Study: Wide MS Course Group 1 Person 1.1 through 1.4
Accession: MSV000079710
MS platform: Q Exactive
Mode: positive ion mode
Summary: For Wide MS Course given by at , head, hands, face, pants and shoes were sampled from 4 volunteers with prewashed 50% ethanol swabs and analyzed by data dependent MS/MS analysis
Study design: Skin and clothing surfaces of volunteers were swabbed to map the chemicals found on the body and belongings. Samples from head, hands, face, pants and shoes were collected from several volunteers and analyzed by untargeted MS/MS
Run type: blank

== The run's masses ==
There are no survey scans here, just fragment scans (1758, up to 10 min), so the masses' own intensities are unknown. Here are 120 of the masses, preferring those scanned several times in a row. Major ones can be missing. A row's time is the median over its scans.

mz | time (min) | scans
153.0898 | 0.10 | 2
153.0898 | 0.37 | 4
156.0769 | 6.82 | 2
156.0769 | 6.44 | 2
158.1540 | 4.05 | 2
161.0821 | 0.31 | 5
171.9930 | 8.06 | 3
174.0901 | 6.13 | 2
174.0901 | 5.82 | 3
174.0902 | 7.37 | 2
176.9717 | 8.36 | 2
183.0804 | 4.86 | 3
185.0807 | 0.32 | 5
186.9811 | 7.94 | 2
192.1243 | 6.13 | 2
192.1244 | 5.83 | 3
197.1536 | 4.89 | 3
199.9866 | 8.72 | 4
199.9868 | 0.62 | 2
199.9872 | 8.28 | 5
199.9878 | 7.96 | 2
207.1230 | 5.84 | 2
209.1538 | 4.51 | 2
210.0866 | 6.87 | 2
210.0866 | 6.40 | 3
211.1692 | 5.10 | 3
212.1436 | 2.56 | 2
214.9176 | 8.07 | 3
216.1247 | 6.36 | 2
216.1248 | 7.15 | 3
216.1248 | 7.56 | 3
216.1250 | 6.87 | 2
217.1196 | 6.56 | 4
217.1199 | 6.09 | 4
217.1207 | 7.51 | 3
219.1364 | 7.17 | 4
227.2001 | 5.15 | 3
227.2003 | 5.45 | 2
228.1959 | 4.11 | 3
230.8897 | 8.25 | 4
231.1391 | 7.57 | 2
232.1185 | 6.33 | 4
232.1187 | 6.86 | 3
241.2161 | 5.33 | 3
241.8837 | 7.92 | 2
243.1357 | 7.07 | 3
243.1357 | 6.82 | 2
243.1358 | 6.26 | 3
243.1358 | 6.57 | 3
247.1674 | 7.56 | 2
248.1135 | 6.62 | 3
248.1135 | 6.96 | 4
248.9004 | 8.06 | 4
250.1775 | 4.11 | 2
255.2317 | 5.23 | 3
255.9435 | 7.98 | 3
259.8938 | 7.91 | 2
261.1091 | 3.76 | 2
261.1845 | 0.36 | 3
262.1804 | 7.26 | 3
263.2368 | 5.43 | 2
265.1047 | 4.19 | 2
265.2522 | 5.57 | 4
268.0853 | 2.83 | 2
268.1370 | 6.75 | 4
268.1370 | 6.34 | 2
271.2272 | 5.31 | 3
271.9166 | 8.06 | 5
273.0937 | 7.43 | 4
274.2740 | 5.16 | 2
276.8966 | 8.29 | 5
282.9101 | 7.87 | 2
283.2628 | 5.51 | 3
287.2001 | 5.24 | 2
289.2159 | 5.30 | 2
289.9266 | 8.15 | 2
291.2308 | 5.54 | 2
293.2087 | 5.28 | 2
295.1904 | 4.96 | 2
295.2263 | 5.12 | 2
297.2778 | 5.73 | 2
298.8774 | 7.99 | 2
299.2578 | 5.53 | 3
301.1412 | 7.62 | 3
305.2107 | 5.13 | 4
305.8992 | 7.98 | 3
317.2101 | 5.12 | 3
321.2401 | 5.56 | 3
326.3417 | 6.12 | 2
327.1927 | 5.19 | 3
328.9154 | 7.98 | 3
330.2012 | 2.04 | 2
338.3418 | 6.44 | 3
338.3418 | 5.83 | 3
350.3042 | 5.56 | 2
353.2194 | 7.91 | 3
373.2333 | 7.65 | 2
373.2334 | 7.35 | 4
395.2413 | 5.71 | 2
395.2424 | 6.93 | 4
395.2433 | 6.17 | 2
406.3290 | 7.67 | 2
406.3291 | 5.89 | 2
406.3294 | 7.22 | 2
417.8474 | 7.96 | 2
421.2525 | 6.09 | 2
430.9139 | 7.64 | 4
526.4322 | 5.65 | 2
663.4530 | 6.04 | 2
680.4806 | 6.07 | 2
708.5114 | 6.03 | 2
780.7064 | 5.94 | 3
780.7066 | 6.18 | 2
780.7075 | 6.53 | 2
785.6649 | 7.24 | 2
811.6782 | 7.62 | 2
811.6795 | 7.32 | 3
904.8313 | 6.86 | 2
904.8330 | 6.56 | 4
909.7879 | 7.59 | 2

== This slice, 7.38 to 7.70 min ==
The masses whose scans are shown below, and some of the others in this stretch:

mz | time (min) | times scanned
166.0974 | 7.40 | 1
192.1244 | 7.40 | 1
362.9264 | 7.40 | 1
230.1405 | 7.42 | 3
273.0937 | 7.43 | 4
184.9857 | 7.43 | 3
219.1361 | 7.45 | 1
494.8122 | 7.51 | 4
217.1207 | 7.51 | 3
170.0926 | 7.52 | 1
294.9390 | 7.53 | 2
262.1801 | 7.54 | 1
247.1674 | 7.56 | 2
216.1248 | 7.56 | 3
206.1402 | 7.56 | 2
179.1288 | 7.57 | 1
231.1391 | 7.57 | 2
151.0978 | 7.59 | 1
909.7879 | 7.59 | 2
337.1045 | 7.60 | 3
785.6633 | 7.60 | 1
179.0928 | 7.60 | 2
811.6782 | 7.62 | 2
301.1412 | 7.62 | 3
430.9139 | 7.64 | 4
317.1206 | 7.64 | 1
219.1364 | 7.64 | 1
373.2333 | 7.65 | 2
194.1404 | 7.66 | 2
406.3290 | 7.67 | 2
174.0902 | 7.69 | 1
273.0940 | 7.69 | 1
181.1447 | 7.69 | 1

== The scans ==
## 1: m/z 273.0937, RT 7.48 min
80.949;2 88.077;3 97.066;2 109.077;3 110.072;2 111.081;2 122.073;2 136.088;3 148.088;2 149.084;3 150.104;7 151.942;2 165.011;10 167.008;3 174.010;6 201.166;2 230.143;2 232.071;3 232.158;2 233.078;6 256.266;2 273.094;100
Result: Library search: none. Formula: undetermined.

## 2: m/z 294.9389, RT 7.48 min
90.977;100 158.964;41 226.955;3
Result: Reads as salt cluster ion.

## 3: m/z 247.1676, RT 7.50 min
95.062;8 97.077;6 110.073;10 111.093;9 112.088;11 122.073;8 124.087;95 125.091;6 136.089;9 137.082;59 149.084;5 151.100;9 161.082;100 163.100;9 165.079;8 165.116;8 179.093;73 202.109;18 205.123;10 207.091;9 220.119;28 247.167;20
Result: Possibly a dimer of the ion at 124.087. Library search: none. Formula: undetermined. Fragments with one fitting formula: 137.082 C6H9N4+, 124.087 C6H10N3+.

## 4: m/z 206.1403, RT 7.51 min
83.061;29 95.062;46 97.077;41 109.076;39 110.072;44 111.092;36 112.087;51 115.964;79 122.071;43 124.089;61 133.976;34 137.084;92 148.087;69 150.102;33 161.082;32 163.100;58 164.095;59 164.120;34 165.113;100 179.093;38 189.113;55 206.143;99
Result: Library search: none. Formula: undetermined. Losses from the precursor: NH3 to 189.113, C2H7N to 161.082. Fragments with one fitting formula: 122.071 C6H8N3+, 112.087 C5H10N3+, 111.092 C6H11N2+, 110.072 C5H8N3+, 109.076 C6H9N2+, 83.061 C4H7N2+. Possible markers: 110.072 (histidine immonium).

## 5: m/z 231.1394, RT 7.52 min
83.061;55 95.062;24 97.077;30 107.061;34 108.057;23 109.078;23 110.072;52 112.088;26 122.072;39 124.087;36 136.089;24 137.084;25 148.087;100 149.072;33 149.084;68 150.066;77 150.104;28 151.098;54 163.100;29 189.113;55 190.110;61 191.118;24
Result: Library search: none. Formula: undetermined. Fragments with one fitting formula: 124.087 C6H10N3+, 110.072 C5H8N3+, 97.077 C5H9N2+, 83.061 C4H7N2+. Possible markers: 110.072 (histidine immonium).

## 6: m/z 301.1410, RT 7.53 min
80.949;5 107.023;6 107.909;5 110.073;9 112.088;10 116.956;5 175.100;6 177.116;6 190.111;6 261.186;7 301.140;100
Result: Best ion formula, uncertain: C16H22NaO4+. This ion alone may not settle the call.

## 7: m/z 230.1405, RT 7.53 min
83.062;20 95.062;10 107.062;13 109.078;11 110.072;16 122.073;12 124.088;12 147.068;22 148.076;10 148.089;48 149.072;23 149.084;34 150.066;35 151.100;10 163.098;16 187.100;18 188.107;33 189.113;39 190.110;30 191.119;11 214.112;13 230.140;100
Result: Best ion formula, uncertain: C12H16N5+. This ion alone may not settle the call.

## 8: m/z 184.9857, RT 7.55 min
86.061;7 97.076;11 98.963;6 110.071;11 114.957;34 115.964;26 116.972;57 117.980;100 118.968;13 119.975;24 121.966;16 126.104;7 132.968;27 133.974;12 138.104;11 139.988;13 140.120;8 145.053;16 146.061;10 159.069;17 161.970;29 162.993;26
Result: Reads as inorganic or metal-containing ion.

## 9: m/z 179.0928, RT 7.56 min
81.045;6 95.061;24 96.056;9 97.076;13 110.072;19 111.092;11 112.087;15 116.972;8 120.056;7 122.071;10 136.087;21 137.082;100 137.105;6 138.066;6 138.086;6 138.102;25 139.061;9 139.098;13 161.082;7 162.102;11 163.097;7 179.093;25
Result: Ion C8H11N4O+, likely [M+H]+ of C8H10N4O; structure open.
Assigned peaks:
- 179.093: precursor
- 161.082: C8H9N4+ (H2O lost)
- 139.061: C5H7N4O+ (C3H4 lost)
- 138.066: C6H8N3O+ (C2H3N lost)
- 137.082: C6H9N4+ (C2H2O lost)
- 136.087: C7H10N3+ (HNCO lost)
- 122.071: C6H8N3+ (C2H3NO lost)
- 120.056: C6H6N3+ (C2H5NO lost)
- 112.087: C5H10N3+ (C3HNO lost)
- 111.092: C6H11N2+ (C2N2O lost)
- 110.072: C5H8N3+ (C3H3NO lost)
- 97.076: C5H9N2+ (C3H2N2O lost)
- 96.056: C4H6N3+ (C4H5NO lost)
- 95.061: C5H7N2+ (C3H4N2O lost)
- 81.045: C4H5N2+ (C4H6N2O lost)

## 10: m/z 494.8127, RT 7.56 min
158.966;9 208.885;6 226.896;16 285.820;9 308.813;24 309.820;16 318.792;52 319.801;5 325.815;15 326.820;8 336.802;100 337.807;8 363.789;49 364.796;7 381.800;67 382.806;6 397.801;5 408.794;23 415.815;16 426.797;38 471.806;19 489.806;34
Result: Reads as inorganic or metal-containing ion.

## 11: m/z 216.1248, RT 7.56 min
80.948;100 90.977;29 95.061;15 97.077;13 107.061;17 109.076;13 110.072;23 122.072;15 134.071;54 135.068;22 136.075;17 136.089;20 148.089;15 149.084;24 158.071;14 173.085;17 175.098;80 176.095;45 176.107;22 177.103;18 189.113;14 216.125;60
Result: Best ion formula, uncertain: C11H14N5+. This ion alone may not settle the call. Some main peaks are unassigned, so the spectrum may be mixed.

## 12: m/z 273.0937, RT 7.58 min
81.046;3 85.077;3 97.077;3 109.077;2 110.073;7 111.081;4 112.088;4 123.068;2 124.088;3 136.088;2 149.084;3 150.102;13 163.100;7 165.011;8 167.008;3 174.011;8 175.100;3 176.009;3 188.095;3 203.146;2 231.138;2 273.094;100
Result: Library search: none. Formula: undetermined. Fragments with one fitting formula: 111.081 C7H11O+.

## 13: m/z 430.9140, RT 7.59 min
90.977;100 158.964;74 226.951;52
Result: Reads as salt cluster ion.

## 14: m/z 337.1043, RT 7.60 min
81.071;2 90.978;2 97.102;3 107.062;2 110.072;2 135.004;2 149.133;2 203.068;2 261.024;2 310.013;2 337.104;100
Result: Best ion formula, uncertain: C18H18NaO5+.

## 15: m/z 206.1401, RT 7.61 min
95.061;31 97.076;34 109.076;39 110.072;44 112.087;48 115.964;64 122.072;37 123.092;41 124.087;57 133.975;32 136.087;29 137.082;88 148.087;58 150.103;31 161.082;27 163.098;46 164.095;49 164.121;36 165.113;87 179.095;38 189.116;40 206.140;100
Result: Best ion formula, uncertain: C10H16N5+.
Assigned peaks:
- 206.140: precursor
- 165.113: C8H13N4+ (C2H3N lost)
- 163.098: C8H11N4+ (C2H5N lost)
- 161.082: C8H9N4+ (C2H7N lost)
- 150.103: C8H12N3+ (C2H4N2 lost)
- 148.087: C8H10N3+ (C2H6N2 lost)
- 137.082: C6H9N4+ (C4H7N lost)
- 136.087: C7H10N3+ (C3H6N2 lost)
- 124.087: C6H10N3+ (C4H6N2 lost)
- 123.092: C7H11N2+ (C3H5N3 lost)
- 122.072: C6H8N3+ (C4H8N2 lost)
- 112.087: C5H10N3+ (C5H6N2 lost)
- 110.072: C5H8N3+ (C5H8N2 lost)
- 109.076: C6H9N2+ (C4H7N3 lost)
- 97.076: C5H9N2+
- 95.061: C5H7N2+

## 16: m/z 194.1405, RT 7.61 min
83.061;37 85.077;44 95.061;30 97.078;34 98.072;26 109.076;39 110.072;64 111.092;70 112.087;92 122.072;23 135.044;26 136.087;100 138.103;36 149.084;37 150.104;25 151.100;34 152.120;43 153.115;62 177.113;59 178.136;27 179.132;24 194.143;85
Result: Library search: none. Formula: undetermined. Losses from the precursor: C2H7N to 149.084. Fragments with one fitting formula: 138.103 C7H12N3+, 122.072 C6H8N3+, 112.087 C5H10N3+, 111.092 C6H11N2+, 110.072 C5H8N3+, 109.076 C6H9N2+, 98.072 C4H8N3+, 95.061 C5H7N2+, 85.077 C4H9N2+, 83.061 C4H7N2+. Possible markers: 110.072 (histidine immonium).

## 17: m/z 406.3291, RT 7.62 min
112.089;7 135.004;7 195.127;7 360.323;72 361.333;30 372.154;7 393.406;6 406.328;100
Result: Best ion formula, uncertain: C23H45NNaO3+. A better scan would help confirm this.

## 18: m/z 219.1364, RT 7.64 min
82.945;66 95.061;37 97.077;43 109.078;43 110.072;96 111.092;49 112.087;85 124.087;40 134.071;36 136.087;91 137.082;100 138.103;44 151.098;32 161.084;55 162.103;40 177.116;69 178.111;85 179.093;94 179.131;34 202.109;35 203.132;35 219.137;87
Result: Possibly a dimer of the ion at 110.072. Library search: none. Formula: undetermined. Fragments with one fitting formula: 162.103 C9H12N3+, 136.087 C7H10N3+, 134.071 C7H8N3+, 124.087 C6H10N3+, 112.087 C5H10N3+, 111.092 C6H11N2+, 110.072 C5H8N3+, 97.077 C5H9N2+. Possible markers: 110.072 (histidine immonium).

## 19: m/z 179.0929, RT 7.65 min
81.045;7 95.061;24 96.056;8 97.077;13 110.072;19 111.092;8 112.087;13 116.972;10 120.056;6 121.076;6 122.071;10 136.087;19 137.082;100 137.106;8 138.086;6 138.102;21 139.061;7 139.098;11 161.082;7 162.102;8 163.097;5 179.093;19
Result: Ion C8H11N4O+, likely [M+H]+ of C8H10N4O; structure open.
Assigned peaks:
- 179.093: precursor
- 161.082: C8H9N4+ (H2O lost)
- 139.061: C5H7N4O+ (C3H4 lost)
- 137.082: C6H9N4+ (C2H2O lost)
- 136.087: C7H10N3+ (HNCO lost)
- 122.071: C6H8N3+ (C2H3NO lost)
- 121.076: C7H9N2+ (CH2N2O lost)
- 120.056: C6H6N3+ (C2H5NO lost)
- 112.087: C5H10N3+ (C3HNO lost)
- 111.092: C6H11N2+ (C2N2O lost)
- 110.072: C5H8N3+ (C3H3NO lost)
- 97.077: C5H9N2+ (C3H2N2O lost)
- 96.056: C4H6N3+ (C4H5NO lost)
- 95.061: C5H7N2+ (C3H4N2O lost)
- 81.045: C4H5N2+ (C4H6N2O lost)

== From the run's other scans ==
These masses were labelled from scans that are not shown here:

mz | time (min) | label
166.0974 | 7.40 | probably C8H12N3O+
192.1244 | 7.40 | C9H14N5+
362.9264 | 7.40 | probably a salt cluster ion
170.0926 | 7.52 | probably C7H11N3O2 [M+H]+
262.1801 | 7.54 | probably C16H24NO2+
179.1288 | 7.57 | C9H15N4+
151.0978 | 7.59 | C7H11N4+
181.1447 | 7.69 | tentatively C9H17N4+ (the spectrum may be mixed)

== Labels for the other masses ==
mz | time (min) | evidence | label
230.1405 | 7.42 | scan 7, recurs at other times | tentatively C12H16N5+ (perhaps background, or a peak's tail)
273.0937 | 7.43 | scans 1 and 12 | unlabelled
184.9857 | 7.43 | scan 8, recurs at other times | probably an inorganic or metal-containing ion (perhaps background, or a peak's tail)
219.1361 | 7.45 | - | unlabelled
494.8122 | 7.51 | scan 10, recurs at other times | probably an inorganic or metal-containing ion (perhaps background, or a peak's tail)
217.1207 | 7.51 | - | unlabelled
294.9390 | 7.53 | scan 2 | probably a salt cluster ion
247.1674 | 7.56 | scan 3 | unlabelled
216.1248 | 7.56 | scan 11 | tentatively C11H14N5+ (the spectrum may be mixed)
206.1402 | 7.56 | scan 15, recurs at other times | tentatively C10H16N5+ (perhaps background, or a peak's tail)
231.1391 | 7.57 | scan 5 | unlabelled
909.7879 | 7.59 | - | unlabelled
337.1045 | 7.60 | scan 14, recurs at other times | tentatively C18H18NaO5+ (perhaps background, or a peak's tail)
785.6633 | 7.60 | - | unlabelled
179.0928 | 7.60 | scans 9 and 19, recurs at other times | probably C8H10N4O [M+H]+ (perhaps background, or a peak's tail)
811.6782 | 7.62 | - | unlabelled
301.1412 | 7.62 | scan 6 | tentatively C16H22NaO4+
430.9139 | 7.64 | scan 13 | probably a salt cluster ion
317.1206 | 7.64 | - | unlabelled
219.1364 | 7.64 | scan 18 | unlabelled
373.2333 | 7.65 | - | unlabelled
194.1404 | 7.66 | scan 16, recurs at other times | unlabelled (perhaps background, or a peak's tail)
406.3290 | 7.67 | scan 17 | tentatively C23H45NNaO3+
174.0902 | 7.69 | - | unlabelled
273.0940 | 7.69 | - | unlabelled